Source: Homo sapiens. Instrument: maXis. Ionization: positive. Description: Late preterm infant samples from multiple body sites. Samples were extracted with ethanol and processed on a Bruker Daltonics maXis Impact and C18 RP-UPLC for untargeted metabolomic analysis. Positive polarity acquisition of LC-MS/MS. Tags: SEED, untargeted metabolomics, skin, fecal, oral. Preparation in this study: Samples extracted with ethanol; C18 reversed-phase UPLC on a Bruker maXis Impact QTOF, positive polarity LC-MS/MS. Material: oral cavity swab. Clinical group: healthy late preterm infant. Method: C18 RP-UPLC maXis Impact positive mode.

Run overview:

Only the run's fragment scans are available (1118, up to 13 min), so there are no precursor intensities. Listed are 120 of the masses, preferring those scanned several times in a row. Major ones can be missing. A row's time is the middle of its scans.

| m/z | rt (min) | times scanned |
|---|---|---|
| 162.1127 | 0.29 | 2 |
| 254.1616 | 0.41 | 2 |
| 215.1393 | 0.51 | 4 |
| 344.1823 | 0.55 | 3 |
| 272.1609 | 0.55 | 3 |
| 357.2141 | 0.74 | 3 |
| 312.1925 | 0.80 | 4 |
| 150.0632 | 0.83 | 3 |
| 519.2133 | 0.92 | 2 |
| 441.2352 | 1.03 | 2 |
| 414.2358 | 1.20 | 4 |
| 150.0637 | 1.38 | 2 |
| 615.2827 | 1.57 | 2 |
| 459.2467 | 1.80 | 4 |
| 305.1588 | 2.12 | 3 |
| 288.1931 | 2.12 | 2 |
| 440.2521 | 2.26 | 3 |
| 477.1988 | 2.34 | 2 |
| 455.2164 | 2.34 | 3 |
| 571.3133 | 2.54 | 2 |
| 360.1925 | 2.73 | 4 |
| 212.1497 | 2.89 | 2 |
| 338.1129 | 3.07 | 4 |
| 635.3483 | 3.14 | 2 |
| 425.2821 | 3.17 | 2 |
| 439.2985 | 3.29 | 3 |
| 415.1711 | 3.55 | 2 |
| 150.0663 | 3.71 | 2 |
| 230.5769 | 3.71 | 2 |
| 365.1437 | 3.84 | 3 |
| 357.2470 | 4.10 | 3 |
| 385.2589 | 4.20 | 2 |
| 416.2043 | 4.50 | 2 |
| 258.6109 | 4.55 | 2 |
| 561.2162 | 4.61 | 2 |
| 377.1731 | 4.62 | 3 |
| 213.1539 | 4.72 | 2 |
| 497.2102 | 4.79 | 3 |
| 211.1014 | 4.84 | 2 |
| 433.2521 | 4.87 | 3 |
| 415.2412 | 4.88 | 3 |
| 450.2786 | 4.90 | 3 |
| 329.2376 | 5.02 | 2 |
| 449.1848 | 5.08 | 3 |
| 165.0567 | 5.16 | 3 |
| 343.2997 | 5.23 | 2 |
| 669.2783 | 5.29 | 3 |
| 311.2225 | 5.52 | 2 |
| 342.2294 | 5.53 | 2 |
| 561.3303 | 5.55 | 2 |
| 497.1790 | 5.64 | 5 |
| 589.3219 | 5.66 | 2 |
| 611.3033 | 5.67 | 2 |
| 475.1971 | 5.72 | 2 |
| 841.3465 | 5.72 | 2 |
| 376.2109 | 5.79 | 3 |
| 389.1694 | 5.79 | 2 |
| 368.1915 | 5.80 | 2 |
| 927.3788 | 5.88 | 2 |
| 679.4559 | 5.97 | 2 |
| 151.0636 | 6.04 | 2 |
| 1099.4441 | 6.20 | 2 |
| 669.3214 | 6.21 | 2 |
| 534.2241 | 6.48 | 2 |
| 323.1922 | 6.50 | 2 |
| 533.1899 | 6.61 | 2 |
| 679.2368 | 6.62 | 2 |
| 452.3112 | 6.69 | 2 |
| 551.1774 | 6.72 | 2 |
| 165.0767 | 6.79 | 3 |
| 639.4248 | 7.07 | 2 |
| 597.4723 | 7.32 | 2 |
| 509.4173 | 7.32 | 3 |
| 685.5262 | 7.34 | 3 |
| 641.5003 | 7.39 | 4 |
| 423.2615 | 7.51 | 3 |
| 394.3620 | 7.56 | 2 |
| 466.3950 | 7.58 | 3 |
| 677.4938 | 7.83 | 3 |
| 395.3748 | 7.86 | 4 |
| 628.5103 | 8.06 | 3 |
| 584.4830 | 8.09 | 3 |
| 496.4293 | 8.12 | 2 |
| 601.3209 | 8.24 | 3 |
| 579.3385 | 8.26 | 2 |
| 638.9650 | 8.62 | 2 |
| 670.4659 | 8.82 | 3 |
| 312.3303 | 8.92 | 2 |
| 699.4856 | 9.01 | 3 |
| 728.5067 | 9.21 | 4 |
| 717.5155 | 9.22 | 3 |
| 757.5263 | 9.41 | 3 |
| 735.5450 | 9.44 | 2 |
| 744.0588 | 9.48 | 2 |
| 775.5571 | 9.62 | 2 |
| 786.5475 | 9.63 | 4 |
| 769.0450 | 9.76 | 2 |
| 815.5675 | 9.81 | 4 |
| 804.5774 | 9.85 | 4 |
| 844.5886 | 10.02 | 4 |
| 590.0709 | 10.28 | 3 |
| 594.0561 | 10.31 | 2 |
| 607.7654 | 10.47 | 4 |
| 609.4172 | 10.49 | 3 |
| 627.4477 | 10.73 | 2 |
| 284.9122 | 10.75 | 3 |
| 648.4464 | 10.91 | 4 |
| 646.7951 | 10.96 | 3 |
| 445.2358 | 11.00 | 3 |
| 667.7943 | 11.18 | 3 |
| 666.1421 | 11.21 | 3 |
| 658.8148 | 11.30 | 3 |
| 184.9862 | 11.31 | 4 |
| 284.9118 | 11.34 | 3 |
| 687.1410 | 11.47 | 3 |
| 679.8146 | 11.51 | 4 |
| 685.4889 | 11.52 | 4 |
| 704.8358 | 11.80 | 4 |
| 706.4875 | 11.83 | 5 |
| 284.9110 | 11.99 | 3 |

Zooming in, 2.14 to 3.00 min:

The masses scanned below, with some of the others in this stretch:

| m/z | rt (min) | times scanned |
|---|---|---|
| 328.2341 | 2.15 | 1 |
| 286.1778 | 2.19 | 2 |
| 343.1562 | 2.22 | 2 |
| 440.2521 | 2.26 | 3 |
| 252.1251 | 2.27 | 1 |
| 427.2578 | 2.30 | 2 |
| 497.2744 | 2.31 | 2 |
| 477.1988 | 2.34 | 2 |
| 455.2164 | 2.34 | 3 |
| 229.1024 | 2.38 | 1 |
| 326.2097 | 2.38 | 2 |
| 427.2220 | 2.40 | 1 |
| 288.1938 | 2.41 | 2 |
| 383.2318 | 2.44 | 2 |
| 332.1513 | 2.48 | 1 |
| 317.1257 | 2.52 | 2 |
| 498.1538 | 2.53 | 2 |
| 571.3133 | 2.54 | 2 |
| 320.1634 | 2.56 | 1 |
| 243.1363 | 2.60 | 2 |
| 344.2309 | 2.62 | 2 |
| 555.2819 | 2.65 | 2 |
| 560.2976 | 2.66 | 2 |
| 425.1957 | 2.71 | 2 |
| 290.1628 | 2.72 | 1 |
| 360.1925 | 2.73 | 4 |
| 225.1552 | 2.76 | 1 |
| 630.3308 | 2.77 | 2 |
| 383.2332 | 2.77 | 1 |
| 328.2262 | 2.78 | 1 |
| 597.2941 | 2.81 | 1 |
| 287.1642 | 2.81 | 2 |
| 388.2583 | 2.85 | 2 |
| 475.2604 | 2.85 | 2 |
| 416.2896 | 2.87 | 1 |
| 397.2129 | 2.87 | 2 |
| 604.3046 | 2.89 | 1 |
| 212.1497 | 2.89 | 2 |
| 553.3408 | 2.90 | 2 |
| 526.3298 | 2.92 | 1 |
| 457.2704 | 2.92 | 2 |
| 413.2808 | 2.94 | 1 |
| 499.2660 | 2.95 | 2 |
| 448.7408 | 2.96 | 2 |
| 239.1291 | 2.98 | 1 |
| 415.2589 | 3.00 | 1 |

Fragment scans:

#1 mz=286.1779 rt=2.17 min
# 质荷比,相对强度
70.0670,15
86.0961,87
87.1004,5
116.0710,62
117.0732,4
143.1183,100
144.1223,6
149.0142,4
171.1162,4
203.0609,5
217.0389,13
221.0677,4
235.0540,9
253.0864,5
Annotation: Ion C13H24N3O4+, likely [M+H]+ of C13H23N3O4; structure open. (p = 0.91). Class: Carboxylic acids and derivatives. This scan alone may not settle the call.
Peak assignments: 86.0961 = C5H12N+ | 116.0710 = C5H10NO2+ | 143.1183 = C7H15N2O+
Chance of each structure for C13H23N3O4 [M+H]+: Gly-Ile-Pro, CCC(C)C(NC(=O)CN)C(=O)N1CCCC1C(=O)O (0.41) | Gly-Leu-Pro, CC(C)CC(NC(=O)CN)C(=O)N1CCCC1C(=O)O (0.03) | other (0.56)

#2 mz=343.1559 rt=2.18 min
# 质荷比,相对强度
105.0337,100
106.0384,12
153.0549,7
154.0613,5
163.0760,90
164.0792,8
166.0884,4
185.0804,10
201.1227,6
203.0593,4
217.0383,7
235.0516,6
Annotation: Ion C20H23O5+, likely [M+H]+ of C20H22O5; structure open. This scan alone may not settle the call. (p = 0.91).
Peak assignments: 105.0337 = C7H5O+ | 153.0549 = C8H9O3+ | 163.0760 = C10H11O2+ | 185.0804 = C9H13O4+
Chance of each structure for C20H22O5 [M+H]+: Di(propylene glycol) dibenzoate, CC(COCC(C)OC(=O)c1ccccc1)OC(=O)c1ccccc1 (0.28) | 2-(2-benzoyloxypropoxy)propyl benzoate, CC(COC(=O)c1ccccc1)OCC(C)OC(=O)c1ccccc1 (0.16) | 3-(3-benzoyloxypropoxy)propyl benzoate, O=C(OCCCOCCCOC(=O)c1ccccc1)c1ccccc1 (0.09) | other (0.47)

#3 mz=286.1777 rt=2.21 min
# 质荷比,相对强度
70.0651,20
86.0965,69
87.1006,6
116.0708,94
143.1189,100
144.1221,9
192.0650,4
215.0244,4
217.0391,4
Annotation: Ion C13H24N3O4+, likely [M+H]+ of C13H23N3O4; structure open. This scan alone may not settle the call. (p = 0.80).
Peak assignments: 70.0651 = C4H8N+ | 86.0965 = C5H12N+ | 116.0708 = C5H10NO2+ | 143.1189 = C7H15N2O+
Chance of each structure for C13H23N3O4 [M+H]+: Gly-Ile-Pro, CCC(C)C(NC(=O)CN)C(=O)N1CCCC1C(=O)O (0.33) | Gly-Leu-Pro, CC(C)CC(NC(=O)CN)C(=O)N1CCCC1C(=O)O (0.03) | other (0.64)

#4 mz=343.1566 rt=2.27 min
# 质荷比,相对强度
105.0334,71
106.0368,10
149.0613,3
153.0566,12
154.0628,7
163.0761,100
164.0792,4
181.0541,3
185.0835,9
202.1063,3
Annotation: Tentatively Di(propylene glycol) dibenzoate, CC(COCC(C)OC(=O)c1ccccc1)OC(=O)c1ccccc1 (C20H22O5, [M+H]+). (p = 0.59). Class: Benzene and substituted derivatives.
Peak assignments: 105.0334 = C7H5O+ | 163.0761 = C10H11O2+
Chance of each structure for C20H22O5 [M+H]+: Di(propylene glycol) dibenzoate, CC(COCC(C)OC(=O)c1ccccc1)OC(=O)c1ccccc1 (0.59) | 2-(2-benzoyloxypropoxy)propyl benzoate, CC(COC(=O)c1ccccc1)OCC(C)OC(=O)c1ccccc1 (0.11) | 3-(3-benzoyloxypropoxy)propyl benzoate, O=C(OCCCOCCCOC(=O)c1ccccc1)c1ccccc1 (0.10) | 2-(1-benzoyloxypropan-2-yloxy)propyl benzoate, CC(COC(=O)c1ccccc1)OC(C)COC(=O)c1ccccc1 (0.09) | other (0.11)

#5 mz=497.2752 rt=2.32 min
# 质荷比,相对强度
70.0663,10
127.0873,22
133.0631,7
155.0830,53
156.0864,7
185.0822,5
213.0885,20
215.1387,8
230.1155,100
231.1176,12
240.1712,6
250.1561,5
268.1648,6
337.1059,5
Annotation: [M+H]+ of C22H36N6O7; a weak lead is CCC(C)C(NC(=O)C1CCCN1C(=O)CN)C(=O)N1CCCC1C(=O)NC(CC(N)=O)C(=O)O or something close to it. (p = 0.52). Class: Polypeptides.
Peak assignments: 70.0663 = C4H8N+ | 127.0873 = C6H11N2O+ | 155.0830 = C7H11N2O2+ | 215.1387 = C10H19N2O3+ | 240.1712 = C12H22N3O2+ | 250.1561 = C13H20N3O2+ | 268.1648 = C13H22N3O3+ | 337.1059 = C15H17N2O7+

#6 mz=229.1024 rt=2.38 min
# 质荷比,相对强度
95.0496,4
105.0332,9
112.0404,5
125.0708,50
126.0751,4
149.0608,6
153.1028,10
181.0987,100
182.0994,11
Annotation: [M+H]+ of C10H16N2O2S; a weak lead is cyclo(methionylpropyl), CSCCC1NC(=O)C2CCCN2C1=O or something close to it. (p = 0.59).
Peak assignments: 95.0496 = C6H7O+ | 105.0332 = C7H5O+ | 112.0404 = C5H6NO2+ | 125.0708 = C6H9N2O+ | 149.0608 = C9H9O2+ | 153.1028 = C8H13N2O+ (C2H4OS lost) | 181.0987 = C9H13N2O2+ (CH4S lost)

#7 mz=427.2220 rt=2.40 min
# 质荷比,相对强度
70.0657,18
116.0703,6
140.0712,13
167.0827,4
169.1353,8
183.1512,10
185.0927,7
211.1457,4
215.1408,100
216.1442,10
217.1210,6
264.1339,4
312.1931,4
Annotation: Ion C19H31N4O7+, likely [M+H]+ of C19H30N4O7; structure open. (p = 0.92). Class: Polypeptides. This scan alone may not settle the call.
Peak assignments: 70.0657 = C4H8N+ | 116.0703 = C5H10NO2+ | 140.0712 = C7H10NO2+ | 167.0827 = C8H11N2O2+ | 185.0927 = C8H13N2O3+ | 217.1210 = C14H17O2+ | 264.1339 = C13H18N3O3+

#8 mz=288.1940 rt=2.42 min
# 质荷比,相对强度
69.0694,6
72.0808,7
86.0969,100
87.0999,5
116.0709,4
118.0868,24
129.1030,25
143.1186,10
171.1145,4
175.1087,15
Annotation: [M+H]+ of C13H25N3O4; a weak lead is Ile-Gly-Val, CCC(C)C(N)C(=O)NCC(=O)NC(C(=O)O)C(C)C or something close to it. (p = 0.57). Class: Polypeptides.
Peak assignments: 69.0694 = C5H9+ | 72.0808 = C4H10N+ | 86.0969 = C5H12N+ | 118.0868 = C5H12NO2+ | 129.1030 = C6H13N2O+ | 143.1186 = C7H15N2O+ | 171.1145 = C8H15N2O2+ | 175.1087 = C7H15N2O3+

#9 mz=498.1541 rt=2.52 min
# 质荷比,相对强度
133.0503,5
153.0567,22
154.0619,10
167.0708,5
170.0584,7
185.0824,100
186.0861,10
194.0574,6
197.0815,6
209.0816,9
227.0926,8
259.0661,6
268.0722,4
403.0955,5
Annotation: Tentative composition C19H29N3NaO9S+. This ion alone may not settle the call. (p = 0.89).
Peak assignments: 133.0503 = C5H9O4+ | 167.0708 = C9H11O3+ | 185.0824 = C9H13O4+ | 197.0815 = C10H13O4+ | 209.0816 = C11H13O4+

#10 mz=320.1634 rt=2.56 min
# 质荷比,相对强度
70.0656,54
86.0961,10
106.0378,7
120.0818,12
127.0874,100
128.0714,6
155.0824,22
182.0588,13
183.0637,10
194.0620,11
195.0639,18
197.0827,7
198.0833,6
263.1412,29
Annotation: Likely Gly-Pro-Phe, NCC(=O)N1CCCC1C(=O)NC(Cc1ccccc1)C(=O)O or a close isomer (C16H21N3O4, [M+H]+). (p = 0.72). Class: Polypeptides.
Peak assignments: 70.0656 = C4H8N+ | 86.0961 = C5H12N+ | 120.0818 = C8H10N+ | 127.0874 = C6H11N2O+ | 128.0714 = C6H10NO2+ | 155.0824 = C7H11N2O2+ | 263.1412 = C14H19N2O3+ (C2H3NO lost)

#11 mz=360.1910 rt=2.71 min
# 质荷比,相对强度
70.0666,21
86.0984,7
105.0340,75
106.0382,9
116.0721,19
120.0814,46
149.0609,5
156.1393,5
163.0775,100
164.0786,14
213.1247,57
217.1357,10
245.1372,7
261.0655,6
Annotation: Ion formula C19H26N3O4+; adduct and structure open. (p = 0.96). Class: Polypeptides. This scan alone may not settle the call.
Peak assignments: 70.0666 = C4H8N+ | 105.0340 = C7H5O+ | 116.0721 = C5H10NO2+ | 120.0814 = C8H10N+ | 149.0609 = C9H9O2+ | 156.1393 = C9H18NO+ | 213.1247 = C10H17N2O3+ | 217.1357 = C13H17N2O+

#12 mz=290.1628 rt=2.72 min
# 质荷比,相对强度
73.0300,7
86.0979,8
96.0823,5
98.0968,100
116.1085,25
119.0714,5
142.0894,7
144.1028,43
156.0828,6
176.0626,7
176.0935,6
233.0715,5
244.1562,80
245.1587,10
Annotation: Ion C13H24NO6+, likely [M+H]+ of C13H23NO6; structure open. (p = 0.77). Class: Carboxylic acids and derivatives. This scan alone may not settle the call.
Peak assignments: 73.0300 = C3H5O2+ | 86.0979 = C5H12N+ | 96.0823 = C6H10N+ | 98.0968 = C6H12N+ | 116.1085 = C6H14NO+ | 119.0714 = C5H11O3+ | 144.1028 = C7H14NO2+ | 176.0935 = C7H14NO4+ | 244.1562 = C12H22NO4+ (CH2O2 lost)

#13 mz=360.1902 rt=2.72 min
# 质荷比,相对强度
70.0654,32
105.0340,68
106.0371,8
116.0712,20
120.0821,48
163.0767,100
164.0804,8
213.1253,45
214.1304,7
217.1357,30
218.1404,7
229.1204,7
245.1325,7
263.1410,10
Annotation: [M+H]+ of C19H25N3O4; a weak lead is Pro-Phe-Pro, O=C(NC(Cc1ccccc1)C(=O)N1CCCC1C(=O)O)C1CCCN1 or something close to it. (p = 0.51). Class: Polypeptides. This scan alone may not settle the call.
Peak assignments: 70.0654 = C4H8N+ | 105.0340 = C7H5O+ | 116.0712 = C5H10NO2+ | 120.0821 = C8H10N+ | 163.0767 = C10H11O2+ | 217.1357 = C13H17N2O+ | 263.1410 = C14H19N2O3+ (C5H7NO lost)

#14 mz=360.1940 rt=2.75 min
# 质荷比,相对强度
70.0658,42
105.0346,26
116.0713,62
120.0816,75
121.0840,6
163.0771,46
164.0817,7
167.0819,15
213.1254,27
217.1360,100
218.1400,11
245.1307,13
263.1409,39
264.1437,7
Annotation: Ion formula C19H26N3O4+; adduct and structure open. (p = 1.00). Class: Polypeptides.
Peak assignments: 70.0658 = C4H8N+ | 105.0346 = C7H5O+ | 116.0713 = C5H10NO2+ | 120.0816 = C8H10N+ | 167.0819 = C8H11N2O2+ | 245.1307 = C14H17N2O2+ | 263.1409 = C14H19N2O3+ (C5H7NO lost)

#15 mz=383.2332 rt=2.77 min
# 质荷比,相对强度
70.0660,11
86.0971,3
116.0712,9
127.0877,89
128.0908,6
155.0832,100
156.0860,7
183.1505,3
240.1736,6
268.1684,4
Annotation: Ion C18H31N4O5+, likely [M+H]+ of C18H30N4O5; structure open. (p = 1.00). Class: Polypeptides.
Peak assignments: 70.0660 = C4H8N+ | 116.0712 = C5H10NO2+ | 127.0877 = C6H11N2O+ | 240.1736 = C17H22N+
Chance of each structure for C18H30N4O5 [M+H]+: CCC(C)C(NC(=O)C1CCCN1C(=O)CN)C(=O)N1CCCC1C(=O)O (0.18) | CC(C)CC(NC(=O)C1CCCN1C(=O)CN)C(=O)N1CCCC1C(=O)O (in silico) (0.08) | other (0.74)

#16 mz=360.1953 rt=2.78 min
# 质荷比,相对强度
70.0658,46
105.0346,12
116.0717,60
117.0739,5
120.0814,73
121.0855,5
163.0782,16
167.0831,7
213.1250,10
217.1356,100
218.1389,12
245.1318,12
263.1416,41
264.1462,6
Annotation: [M+H]+ of C19H25N3O4; a weak lead is Pro-Phe-Pro, O=C(NC(Cc1ccccc1)C(=O)N1CCCC1C(=O)O)C1CCCN1 or something close to it. (p = 0.56). Class: Polypeptides.
Peak assignments: 70.0658 = C4H8N+ | 105.0346 = C7H5O+ | 116.0717 = C5H10NO2+ | 120.0814 = C8H10N+ | 167.0831 = C8H11N2O2+ | 213.1250 = C10H17N2O3+ | 217.1356 = C13H17N2O+

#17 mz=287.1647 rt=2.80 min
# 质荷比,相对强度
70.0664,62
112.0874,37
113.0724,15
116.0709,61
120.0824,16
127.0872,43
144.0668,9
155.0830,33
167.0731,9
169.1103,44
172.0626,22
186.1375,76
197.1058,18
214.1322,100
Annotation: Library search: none. No formula scored well. Fragments with one fitting formula: 113.0724 C5H9N2O+, 70.0664 C4H8N+. Often a marker: 70.0664 (proline immonium); isomers are possible.

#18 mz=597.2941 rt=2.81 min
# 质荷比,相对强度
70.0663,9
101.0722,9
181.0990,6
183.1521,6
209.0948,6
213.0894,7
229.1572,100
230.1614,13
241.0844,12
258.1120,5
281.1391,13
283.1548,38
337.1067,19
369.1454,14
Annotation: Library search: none. No formula scored well. Fragments with one fitting formula: 101.0722 C4H9N2O+, 70.0663 C4H8N+.

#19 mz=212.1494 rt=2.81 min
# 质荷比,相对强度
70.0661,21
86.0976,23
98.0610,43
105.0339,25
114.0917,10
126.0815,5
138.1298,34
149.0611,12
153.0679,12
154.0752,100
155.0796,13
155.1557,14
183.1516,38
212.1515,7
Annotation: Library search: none. No formula scored well. Fragments with one fitting formula: 86.0976 C5H12N+, 70.0661 C4H8N+. Often a marker: 86.0976 (leucine or isoleucine immonium), 70.0661 (proline immonium); isomers are possible.

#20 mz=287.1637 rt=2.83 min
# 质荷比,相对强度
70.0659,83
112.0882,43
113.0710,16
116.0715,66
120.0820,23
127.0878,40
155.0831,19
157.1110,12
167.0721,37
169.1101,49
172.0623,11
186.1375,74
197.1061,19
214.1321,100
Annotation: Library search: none. No formula scored well. Fragments with one fitting formula: 127.0878 C6H11N2O+, 116.0715 C5H10NO2+, 70.0659 C4H8N+. Often a marker: 70.0659 (proline immonium); isomers are possible.

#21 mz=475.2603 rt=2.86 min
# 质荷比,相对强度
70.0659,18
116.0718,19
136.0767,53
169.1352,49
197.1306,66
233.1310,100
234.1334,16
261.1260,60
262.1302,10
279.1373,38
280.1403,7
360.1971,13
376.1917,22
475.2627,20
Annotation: Tentative composition C24H35N4O6+. This scan alone may not settle the call. (p = 0.65).
Peak assignments: 70.0659 = C4H8N+ | 116.0718 = C5H10NO2+ | 136.0767 = C8H10NO+ | 169.1352 = C9H17N2O+ | 197.1306 = C15H17+ | 233.1310 = C18H17+ | 279.1373 = C19H19O2+
Chance of each structure for C24H34N4O6 [M+H]+: CC(C)C(N)C(=O)N1CCCC1C(=O)NC(Cc1ccc(O)cc1)C(=O)N1CCCC1C(=O)O (in silico) (0.12) | other (0.88)

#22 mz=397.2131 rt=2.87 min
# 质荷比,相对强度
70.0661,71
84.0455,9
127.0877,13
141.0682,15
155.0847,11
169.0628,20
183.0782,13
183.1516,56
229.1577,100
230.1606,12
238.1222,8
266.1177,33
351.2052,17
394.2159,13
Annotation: Ion C18H29N4O6+, likely [M+H]+ of C18H28N4O6; structure open. (p = 0.86). Class: Polypeptides.
Peak assignments: 70.0661 = C4H8N+ | 84.0455 = C4H6NO+ | 127.0877 = C6H11N2O+ | 141.0682 = C11H9+ | 155.0847 = C12H11+ | 229.1577 = C16H21O+ | 238.1222 = C16H16NO+ | 266.1177 = C17H16NO2+ | 351.2052 = C17H27N4O4+ (CH2O2 lost)
Chance of each structure for C18H28N4O6 [M+H]+: CCC(C)C(NC(=O)C1CCCN1C(=O)CNC(=O)C1CCC(=O)N1)C(=O)O (in silico) (0.11) | CC(C)CC(NC(=O)C1CCCN1C(=O)CNC(=O)C1CCC(=O)N1)C(=O)O (in silico) (0.03) | other (0.86)

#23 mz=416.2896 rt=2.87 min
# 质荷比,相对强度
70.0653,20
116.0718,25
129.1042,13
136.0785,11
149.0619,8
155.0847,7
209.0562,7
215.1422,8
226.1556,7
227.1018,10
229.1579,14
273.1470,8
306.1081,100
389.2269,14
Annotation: Tentative composition C18H42NO9+. This scan alone may not settle the call. Much of the strong signal is not assigned to this ion.

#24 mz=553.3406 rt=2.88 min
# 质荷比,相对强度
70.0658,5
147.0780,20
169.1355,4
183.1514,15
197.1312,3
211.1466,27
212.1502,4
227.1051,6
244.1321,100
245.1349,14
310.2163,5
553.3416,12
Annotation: [M+H]+ of C26H44N6O7; a weak lead is CC(C)CC(N)C(=O)N1CCCC1C(=O)NC(C(=O)N1CCCC1C(=O)NC(CCC(N)=O)C(=O)O)C(C)C or something close to it. (p = 0.54).
Peak assignments: 70.0658 = C4H8N+ | 147.0780 = C5H11N2O3+ | 211.1466 = C16H19+ | 244.1321 = C15H18NO2+ | 310.2163 = C21H28NO+

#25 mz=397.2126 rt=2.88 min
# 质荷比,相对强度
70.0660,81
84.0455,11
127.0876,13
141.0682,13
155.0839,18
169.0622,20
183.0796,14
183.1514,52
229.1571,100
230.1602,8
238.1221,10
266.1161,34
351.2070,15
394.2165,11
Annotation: Ion C18H29N4O6+, likely [M+H]+ of C18H28N4O6; structure open. (p = 0.86). Class: Polypeptides.
Peak assignments: 70.0660 = C4H8N+ | 84.0455 = C4H6NO+ | 127.0876 = C6H11N2O+ | 141.0682 = C11H9+ | 155.0839 = C12H11+ | 169.0622 = C7H9N2O3+ | 183.0796 = C13H11O+ | 238.1221 = C16H16NO+
Chance of each structure for C18H28N4O6 [M+H]+: CCC(C)C(NC(=O)C1CCCN1C(=O)CNC(=O)C1CCC(=O)N1)C(=O)O (in silico) (0.11) | CC(C)CC(NC(=O)C1CCCN1C(=O)CNC(=O)C1CCC(=O)N1)C(=O)O (in silico) (0.03) | other (0.86)

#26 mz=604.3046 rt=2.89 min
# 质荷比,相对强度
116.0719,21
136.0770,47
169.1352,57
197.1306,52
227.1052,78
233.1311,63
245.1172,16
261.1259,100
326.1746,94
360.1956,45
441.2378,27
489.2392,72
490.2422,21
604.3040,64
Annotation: Likely beta-casochemotide-1, CC(C)C(NC(=O)C1CCCN1C(=O)C(N)Cc1ccc(O)cc1)C(=O)NC(CCC(=O)O)C(=O)N1CCCC1C(=O)O or a close isomer (C29H41N5O9, [M+H]+). (p = 0.74). Class: Polypeptides.
Peak assignments: 116.0719 = C5H10NO2+ | 136.0770 = C8H10NO+ | 169.1352 = C9H17N2O+ | 197.1306 = C15H17+ | 233.1311 = C18H17+ | 245.1172 = C15H17O3+ | 326.1746 = C20H24NO3+ | 604.3040 = C29H42N5O9+ (precursor)

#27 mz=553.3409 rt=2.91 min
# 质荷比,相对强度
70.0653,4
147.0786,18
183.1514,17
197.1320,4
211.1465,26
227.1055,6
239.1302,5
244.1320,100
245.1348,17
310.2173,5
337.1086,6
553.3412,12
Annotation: [M+H]+ of C26H44N6O7; a weak lead is CC(C)CC(N)C(=O)N1CCCC1C(=O)NC(C(=O)N1CCCC1C(=O)NC(CCC(N)=O)C(=O)O)C(C)C or something close to it. (p = 0.53).
Peak assignments: 211.1465 = C16H19+ | 244.1320 = C15H18NO2+ | 310.2173 = C21H28NO+

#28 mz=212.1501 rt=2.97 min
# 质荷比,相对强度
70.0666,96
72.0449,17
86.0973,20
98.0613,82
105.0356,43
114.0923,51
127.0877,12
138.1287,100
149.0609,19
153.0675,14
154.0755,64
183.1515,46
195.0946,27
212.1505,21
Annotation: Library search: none. No formula scored well. Fragments with one fitting formula: 70.0666 C4H8N+. Often a marker: 70.0666 (proline immonium); isomers are possible.

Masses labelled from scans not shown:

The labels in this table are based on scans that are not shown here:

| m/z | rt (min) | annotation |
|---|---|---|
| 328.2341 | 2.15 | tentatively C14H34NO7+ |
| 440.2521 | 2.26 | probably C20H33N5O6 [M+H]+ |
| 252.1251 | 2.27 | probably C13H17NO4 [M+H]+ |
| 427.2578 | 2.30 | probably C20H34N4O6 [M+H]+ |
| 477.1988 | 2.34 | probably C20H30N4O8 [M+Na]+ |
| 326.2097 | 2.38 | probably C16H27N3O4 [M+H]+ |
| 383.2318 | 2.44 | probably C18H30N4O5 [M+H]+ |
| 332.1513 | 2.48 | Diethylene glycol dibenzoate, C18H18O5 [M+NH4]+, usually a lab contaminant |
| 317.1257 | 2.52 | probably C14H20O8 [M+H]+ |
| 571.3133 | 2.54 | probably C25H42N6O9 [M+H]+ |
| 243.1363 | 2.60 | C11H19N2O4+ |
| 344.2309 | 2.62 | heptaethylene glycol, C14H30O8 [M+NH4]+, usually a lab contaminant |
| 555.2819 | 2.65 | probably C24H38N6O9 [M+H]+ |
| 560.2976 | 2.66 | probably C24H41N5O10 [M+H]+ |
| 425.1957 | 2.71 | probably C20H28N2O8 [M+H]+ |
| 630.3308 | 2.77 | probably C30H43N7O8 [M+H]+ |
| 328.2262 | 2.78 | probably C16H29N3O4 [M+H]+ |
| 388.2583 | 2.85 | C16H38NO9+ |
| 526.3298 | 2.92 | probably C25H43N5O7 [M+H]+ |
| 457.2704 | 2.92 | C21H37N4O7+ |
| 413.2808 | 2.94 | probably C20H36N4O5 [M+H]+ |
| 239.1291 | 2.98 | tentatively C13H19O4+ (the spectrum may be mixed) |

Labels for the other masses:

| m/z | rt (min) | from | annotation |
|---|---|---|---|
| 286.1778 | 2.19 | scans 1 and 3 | probably C13H23N3O4 [M+H]+ |
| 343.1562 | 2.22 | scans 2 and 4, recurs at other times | tentatively Di(propylene glycol) dibenzoate, C20H22O5 [M+H]+, usually a lab contaminant (perhaps background, or a peak's tail) |
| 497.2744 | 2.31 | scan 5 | tentatively CCC(C)C(NC(=O)C1CCCN1C(=O)CN)C(=O)N1CCCC1C(=O)NC(CC(N)=O)C(=O)O or an isomer, C22H36N6O7 [M+H]+ |
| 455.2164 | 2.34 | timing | probably [M+H]+ of the molecule that gives 477.1988 (C20H30N4O8) |
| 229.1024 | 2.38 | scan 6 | tentatively cyclo(methionylpropyl) or an isomer, C10H16N2O2S [M+H]+ |
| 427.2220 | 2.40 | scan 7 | probably C19H30N4O7 [M+H]+ |
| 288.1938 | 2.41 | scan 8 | tentatively Ile-Gly-Val or an isomer, C13H25N3O4 [M+H]+ |
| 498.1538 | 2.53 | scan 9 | tentatively C19H29N3NaO9S+ |
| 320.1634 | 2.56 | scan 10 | likely Gly-Pro-Phe or an isomer, C16H21N3O4 [M+H]+ |
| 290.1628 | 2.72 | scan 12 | probably C13H23NO6 [M+H]+ |
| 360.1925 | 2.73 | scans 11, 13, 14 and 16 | tentatively Pro-Phe-Pro or an isomer, C19H25N3O4 [M+H]+ |
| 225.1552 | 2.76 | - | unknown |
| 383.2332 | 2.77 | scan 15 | probably C18H30N4O5 [M+H]+ |
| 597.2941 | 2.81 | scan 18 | unknown |
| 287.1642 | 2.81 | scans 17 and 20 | unknown |
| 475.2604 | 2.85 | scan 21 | tentatively C24H35N4O6+ |
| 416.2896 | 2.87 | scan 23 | tentatively C18H42NO9+ (the spectrum may be mixed) |
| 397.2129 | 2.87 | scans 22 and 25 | probably C18H28N4O6 [M+H]+ |
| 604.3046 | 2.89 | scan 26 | likely beta-casochemotide-1 or an isomer, C29H41N5O9 [M+H]+ |
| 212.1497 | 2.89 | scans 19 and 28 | unknown |
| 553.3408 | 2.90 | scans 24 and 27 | tentatively CC(C)CC(N)C(=O)N1CCCC1C(=O)NC(C(=O)N1CCCC1C(=O)NC(CCC(N)=O)C(=O)O)C(C)C or an isomer, C26H44N6O7 [M+H]+ |
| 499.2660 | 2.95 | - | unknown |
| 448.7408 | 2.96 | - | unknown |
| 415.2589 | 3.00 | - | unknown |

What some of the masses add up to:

- At 2.34 min, 2 masses probably come from one molecule, C20H30N4O8: 477.1988 [M+Na]+ and 455.2164 [M+H]+.